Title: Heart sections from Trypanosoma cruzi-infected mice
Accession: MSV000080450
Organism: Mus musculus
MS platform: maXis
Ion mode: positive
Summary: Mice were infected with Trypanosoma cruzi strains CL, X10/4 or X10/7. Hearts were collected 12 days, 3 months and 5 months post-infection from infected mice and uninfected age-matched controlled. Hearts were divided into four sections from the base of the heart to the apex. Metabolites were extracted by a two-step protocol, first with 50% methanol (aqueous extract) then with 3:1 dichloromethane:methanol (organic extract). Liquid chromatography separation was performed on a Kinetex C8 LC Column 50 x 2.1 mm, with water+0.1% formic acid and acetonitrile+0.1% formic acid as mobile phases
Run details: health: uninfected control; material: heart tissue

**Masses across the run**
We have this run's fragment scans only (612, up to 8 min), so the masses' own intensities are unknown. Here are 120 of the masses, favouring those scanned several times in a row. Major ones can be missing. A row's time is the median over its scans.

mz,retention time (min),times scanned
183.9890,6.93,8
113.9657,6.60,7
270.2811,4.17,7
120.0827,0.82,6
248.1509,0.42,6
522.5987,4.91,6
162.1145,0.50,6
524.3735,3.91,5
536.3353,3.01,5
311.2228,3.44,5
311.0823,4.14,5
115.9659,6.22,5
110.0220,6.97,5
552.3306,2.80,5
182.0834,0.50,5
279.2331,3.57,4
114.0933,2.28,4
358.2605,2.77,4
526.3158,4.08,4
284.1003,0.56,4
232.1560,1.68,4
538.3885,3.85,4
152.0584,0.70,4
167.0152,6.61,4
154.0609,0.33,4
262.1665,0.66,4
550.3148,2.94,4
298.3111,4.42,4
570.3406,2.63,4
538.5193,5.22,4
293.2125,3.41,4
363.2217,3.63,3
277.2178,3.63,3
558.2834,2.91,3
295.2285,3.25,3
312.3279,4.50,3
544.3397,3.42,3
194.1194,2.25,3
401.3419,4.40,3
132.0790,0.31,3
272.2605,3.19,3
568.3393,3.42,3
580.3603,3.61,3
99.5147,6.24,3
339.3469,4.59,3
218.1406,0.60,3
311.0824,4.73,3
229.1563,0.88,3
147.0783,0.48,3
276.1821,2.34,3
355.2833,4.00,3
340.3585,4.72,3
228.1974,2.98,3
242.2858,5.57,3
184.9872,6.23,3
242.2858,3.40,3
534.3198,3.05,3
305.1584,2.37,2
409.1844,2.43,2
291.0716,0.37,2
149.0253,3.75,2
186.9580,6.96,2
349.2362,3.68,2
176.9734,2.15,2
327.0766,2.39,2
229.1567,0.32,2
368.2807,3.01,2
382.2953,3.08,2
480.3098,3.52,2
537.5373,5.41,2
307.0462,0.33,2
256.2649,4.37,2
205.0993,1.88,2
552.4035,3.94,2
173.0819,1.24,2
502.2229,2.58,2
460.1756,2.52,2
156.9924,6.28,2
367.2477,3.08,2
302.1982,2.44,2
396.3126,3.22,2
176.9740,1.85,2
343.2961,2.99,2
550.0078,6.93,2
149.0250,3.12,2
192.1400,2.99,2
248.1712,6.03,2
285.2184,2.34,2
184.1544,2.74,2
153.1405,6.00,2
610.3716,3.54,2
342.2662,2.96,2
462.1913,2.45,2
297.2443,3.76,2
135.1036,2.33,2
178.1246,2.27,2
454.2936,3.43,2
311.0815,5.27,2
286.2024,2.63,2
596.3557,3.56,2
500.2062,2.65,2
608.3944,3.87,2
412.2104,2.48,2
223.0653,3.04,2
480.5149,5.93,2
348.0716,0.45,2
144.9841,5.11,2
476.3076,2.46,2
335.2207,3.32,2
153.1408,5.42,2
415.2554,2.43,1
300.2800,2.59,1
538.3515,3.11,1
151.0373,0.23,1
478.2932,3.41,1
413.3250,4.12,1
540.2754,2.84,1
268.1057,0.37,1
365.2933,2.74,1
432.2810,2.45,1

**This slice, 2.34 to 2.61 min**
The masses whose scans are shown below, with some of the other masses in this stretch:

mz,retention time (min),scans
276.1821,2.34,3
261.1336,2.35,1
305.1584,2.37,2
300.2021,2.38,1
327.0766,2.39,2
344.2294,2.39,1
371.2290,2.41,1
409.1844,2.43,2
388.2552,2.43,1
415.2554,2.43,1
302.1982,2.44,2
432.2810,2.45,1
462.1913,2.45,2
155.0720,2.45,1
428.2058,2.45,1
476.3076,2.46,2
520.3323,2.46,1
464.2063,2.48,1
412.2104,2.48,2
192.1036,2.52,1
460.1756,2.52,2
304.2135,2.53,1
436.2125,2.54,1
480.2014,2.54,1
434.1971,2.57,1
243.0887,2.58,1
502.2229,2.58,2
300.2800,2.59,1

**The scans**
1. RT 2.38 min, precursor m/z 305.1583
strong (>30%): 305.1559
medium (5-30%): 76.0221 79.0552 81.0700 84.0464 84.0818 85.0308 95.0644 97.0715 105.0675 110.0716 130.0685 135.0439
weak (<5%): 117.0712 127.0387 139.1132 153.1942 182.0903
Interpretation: Low-mass fragments fit 139.1132 C9H15O+, 84.0818 C5H10N+, 79.0552 C6H7+. Often a marker: 84.0818 (lysine or pipecolate immonium); isomers are possible.

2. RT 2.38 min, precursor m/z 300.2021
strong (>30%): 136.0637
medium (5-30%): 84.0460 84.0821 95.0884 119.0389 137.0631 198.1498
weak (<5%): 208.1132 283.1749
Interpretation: Low-mass fragments fit 84.0821 C5H10N+, 84.0460 C4H6NO+.

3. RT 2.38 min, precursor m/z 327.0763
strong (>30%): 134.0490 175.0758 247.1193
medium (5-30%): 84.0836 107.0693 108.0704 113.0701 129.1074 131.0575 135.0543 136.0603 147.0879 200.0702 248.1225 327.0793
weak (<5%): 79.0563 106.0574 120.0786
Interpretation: Ranked ion formulas (unconfirmed): C12H15N4O5S+ 0.12. Mass differences fit SO3 to 247.1193. Low-mass fragments fit 107.0693 C4H11O3+.

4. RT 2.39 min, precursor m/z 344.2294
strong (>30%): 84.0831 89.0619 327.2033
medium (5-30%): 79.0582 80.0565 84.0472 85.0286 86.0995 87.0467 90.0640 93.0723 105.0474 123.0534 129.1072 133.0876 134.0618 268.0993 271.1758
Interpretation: Tentative composition C14H34NO8+. A better scan would help confirm this. Some main peaks are unassigned, so the spectrum may be mixed.

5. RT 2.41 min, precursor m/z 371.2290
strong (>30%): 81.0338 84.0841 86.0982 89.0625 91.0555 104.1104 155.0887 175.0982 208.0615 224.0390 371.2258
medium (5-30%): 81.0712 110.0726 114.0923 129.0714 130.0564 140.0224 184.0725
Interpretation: Low-mass fragments fit 81.0712 C6H9+.

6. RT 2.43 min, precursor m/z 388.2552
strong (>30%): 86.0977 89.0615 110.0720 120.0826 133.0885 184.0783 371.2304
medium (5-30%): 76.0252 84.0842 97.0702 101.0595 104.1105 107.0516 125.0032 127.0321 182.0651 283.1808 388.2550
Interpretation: Tentative composition C16H38NO9+. A better scan would help confirm this.

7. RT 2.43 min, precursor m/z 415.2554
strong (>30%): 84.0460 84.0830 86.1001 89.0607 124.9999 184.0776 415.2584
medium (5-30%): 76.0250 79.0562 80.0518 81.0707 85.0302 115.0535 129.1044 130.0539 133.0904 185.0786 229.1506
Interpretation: Low-mass fragments fit 89.0607 C4H9O2+, 85.0302 C4H5O2+, 84.0460 C4H6NO+, 81.0707 C6H9+. Often a marker: 89.0607 (polyethylene glycol unit), 84.0460 (glutamate or glutamine fragment); isomers are possible.

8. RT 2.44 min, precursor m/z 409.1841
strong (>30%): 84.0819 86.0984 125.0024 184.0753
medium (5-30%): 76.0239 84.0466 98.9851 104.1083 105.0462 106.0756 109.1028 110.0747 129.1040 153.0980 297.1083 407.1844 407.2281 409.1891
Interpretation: Low-mass fragments fit 129.1040 C6H13N2O+, 109.1028 C8H13+, 104.1083 C5H14NO+, 84.0819 C5H10N+. Often a marker: 104.1083 (choline), 84.0819 (lysine or pipecolate immonium); isomers are possible.

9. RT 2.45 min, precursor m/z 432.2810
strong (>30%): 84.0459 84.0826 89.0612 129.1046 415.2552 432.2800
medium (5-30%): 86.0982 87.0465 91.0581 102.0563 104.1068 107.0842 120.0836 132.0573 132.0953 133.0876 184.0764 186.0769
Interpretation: Mass differences fit NH3 to 415.2552. Low-mass fragments fit 104.1068 C5H14NO+, 102.0563 C4H8NO2+, 89.0612 C4H9O2+, 84.0459 C4H6NO+. Often a marker: 89.0612 (polyethylene glycol unit), 84.0459 (glutamate or glutamine fragment); isomers are possible.

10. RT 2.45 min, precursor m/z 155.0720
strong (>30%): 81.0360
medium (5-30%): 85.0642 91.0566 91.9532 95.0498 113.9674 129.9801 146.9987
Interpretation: The ion is C8H11O3+. A better scan would help confirm this. Some main peaks are unassigned, so the spectrum may be mixed.

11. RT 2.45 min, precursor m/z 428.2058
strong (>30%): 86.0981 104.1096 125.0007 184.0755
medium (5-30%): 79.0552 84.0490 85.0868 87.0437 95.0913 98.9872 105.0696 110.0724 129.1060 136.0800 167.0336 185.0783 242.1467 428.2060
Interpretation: A weak lead: LPC 9:1;O2, C17H34NO9P, [M+H]+. Confidence 0.63.
Peak formulas, by exact mass:
  m/z 428.2060 C17H35NO9P+ precursor
  m/z 184.0755 C12H10NO+
  m/z 167.0336 C8H7O4+
  m/z 125.0007 C2H6O4P+
  m/z 105.0696 C8H9+
  m/z 87.0437 C4H7O2+
  m/z 86.0981 C5H12N+
  m/z 79.0552 C6H7+

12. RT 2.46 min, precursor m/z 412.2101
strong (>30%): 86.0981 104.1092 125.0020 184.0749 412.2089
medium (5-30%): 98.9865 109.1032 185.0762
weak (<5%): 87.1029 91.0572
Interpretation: A weak lead: LPC 9:1;O, C17H34NO8P, [M+H]+. Confidence 0.51.
Peak formulas, by exact mass:
  m/z 412.2089 C17H35NO8P+ precursor
  m/z 86.0981 C5H12N+

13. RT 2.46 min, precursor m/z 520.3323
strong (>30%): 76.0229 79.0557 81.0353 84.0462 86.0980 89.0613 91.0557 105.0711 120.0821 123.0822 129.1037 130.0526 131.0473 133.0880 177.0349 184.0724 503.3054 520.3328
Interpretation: Mass differences fit NH3 to 503.3054. Low-mass fragments fit 129.1037 C6H13N2O+, 123.0822 C8H11O+, 89.0613 C4H9O2+, 86.0980 C5H12N+, 79.0557 C6H7+. Often a marker: 89.0613 (polyethylene glycol unit); isomers are possible.

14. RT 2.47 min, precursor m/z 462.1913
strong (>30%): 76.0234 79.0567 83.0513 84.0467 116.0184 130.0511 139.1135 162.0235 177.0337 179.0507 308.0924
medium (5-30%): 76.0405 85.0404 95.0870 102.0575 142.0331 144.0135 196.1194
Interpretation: Tentative composition C19H32N3O8S+. Confidence 0.76. Likely class: Carboxylic acids and derivatives.
Peak formulas, by exact mass:
  m/z 308.0924 C10H18N3O6S+
  m/z 196.1194 C7H18NO5+
  m/z 179.0507 C13H7O+
  m/z 162.0235 C5H8NO3S+
  m/z 142.0331 C6H8NOS+
  m/z 139.1135 C9H15O+
  m/z 130.0511 C5H8NO3+
  m/z 95.0870 C7H11+
  m/z 85.0404 C3H5N2O+
  m/z 76.0405 C2H6NO2+

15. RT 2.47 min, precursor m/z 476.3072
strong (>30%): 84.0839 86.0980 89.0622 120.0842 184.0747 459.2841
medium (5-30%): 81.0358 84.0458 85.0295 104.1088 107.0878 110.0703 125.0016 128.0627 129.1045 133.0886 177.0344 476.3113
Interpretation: Mass differences fit NH3 to 459.2841. Low-mass fragments fit 86.0980 C5H12N+, 85.0295 C4H5O2+, 84.0458 C4H6NO+. Often a marker: 84.0458 (glutamate or glutamine fragment); isomers are possible.

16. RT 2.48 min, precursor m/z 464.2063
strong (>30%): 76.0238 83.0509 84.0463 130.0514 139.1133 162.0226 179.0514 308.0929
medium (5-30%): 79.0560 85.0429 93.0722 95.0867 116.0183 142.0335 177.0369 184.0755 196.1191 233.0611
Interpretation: Likely formula C19H33N3O8S ([M+H]+, ion C19H34N3O8S+). Confidence 0.97. Likely class: Carboxylic acids and derivatives.
Peak formulas, by exact mass:
  m/z 308.0929 C10H18N3O6S+
  m/z 196.1191 C7H18NO5+
  m/z 177.0369 C10H9OS+
  m/z 162.0226 C5H8NO3S+
  m/z 139.1133 C9H15O+
  m/z 130.0514 C5H8NO3+
  m/z 95.0867 C7H11+

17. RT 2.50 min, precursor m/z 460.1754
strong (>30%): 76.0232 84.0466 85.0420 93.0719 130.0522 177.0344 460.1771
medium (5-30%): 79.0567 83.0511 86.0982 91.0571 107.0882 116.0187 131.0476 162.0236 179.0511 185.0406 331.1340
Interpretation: Tentative composition C19H30N3O8S+. Confidence 0.61.
Peak formulas, by exact mass:
  m/z 460.1771 C19H30N3O8S+ precursor
  m/z 331.1340 C14H23N2O5S+
  m/z 162.0236 C5H8NO3S+
  m/z 91.0571 C4H11S+
  m/z 76.0232 C2H6NS+
Candidates for C19H29N3O8S [M+H]+, with the chance of each:
  0.10 CCC=CC=CC(CC(=O)O)SCC(NC(=O)CCC(N)C(=O)O)C(=O)NCC(=O)O (in silico)
  0.90 other

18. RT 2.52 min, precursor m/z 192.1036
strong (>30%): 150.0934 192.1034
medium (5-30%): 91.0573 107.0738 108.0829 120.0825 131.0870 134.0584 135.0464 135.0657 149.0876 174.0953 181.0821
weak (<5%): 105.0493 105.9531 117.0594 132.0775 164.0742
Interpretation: The ion is C11H14NO2+. A better scan would help confirm this.

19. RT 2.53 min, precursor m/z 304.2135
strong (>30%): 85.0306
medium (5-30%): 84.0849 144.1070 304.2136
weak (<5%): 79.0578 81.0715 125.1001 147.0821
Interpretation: The ion is C15H30NO5+. A better scan would help confirm this. Some main peaks are unassigned, so the spectrum may be mixed.

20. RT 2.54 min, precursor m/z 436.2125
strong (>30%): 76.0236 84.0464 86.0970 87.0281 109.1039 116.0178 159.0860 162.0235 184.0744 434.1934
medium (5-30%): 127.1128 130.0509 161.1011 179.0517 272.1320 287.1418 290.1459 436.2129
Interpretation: Low-mass fragments fit 86.0970 C5H12N+.

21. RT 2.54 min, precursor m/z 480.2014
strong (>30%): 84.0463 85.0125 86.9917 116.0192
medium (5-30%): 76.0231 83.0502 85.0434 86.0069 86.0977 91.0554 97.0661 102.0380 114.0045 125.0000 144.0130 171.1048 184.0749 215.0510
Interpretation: Tentative composition C19H34N3O9S+. Another ion of the same compound would help confirm this. Confidence 0.63.
Peak formulas, by exact mass:
  m/z 102.0380 C4H8NS+
  m/z 97.0661 C6H9O+
  m/z 91.0554 C7H7+
  m/z 86.0977 C5H12N+
  m/z 86.0069 C3H4NS+
  m/z 83.0502 C5H7O+
  m/z 76.0231 C2H6NS+

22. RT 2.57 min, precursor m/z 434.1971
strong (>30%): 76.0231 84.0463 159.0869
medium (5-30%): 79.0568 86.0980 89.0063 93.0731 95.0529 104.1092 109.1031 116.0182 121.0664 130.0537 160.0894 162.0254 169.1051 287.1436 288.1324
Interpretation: Likely formula C18H31N3O7S ([M+H]+, ion C18H32N3O7S+). Confidence 0.93. Likely class: Carboxylic acids and derivatives.
Peak formulas, by exact mass:
  m/z 287.1436 C13H23N2O3S+
  m/z 169.1051 C10H17S+
  m/z 116.0182 C4H6NOS+
  m/z 89.0063 C3H5OS+
  m/z 86.0980 C5H12N+
  m/z 76.0231 C2H6NS+
Candidates for C18H31N3O7S [M+H]+, with the chance of each:
  0.15 CCCCCC(=O)CCSCC(NC(=O)CCC(N)C(=O)O)C(=O)NCC(=O)O (in silico)
  0.11 CCCCCC(CC=O)SCC(NC(=O)CCC(N)C(=O)O)C(=O)NCC(=O)O
  0.74 other

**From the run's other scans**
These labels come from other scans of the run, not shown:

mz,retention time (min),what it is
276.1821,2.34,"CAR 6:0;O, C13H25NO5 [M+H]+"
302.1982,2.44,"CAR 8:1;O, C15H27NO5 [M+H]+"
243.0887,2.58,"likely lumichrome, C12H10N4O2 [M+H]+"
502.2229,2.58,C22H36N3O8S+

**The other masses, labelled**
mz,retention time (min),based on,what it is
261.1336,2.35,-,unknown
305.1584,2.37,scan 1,unknown
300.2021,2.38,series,"likely a PEG-type polymer or detergent, one of a series 44.026 Da apart in neutral mass"
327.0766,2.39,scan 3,unknown
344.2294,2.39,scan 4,"tentatively C14H34NO8+ (the spectrum may be mixed), in a PEG-type series, so probably a contaminant"
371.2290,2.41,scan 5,unknown
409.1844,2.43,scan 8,unknown
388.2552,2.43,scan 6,"tentatively C16H38NO9+, in a PEG-type series, so probably a contaminant"
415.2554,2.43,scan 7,unknown
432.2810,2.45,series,"likely a PEG-type polymer or detergent, one of a series 44.026 Da apart in neutral mass"
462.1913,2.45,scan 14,tentatively C19H32N3O8S+
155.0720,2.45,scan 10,probably C8H11O3+ (the spectrum may be mixed)
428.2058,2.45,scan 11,"tentatively LPC 9:1;O2, C17H34NO9P [M+H]+"
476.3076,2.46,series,"likely a PEG-type polymer or detergent, one of a series 44.026 Da apart in neutral mass"
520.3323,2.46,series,"likely a PEG-type polymer or detergent, one of a series 44.026 Da apart in neutral mass"
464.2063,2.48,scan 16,probably C19H33N3O8S [M+H]+
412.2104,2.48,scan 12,"tentatively LPC 9:1;O, C17H34NO8P [M+H]+"
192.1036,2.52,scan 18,probably C11H14NO2+
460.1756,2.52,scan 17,tentatively C19H30N3O8S+
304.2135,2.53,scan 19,probably C15H30NO5+ (the spectrum may be mixed)
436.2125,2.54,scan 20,unknown
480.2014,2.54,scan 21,tentatively C19H34N3O9S+
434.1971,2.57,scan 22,probably C18H31N3O7S [M+H]+
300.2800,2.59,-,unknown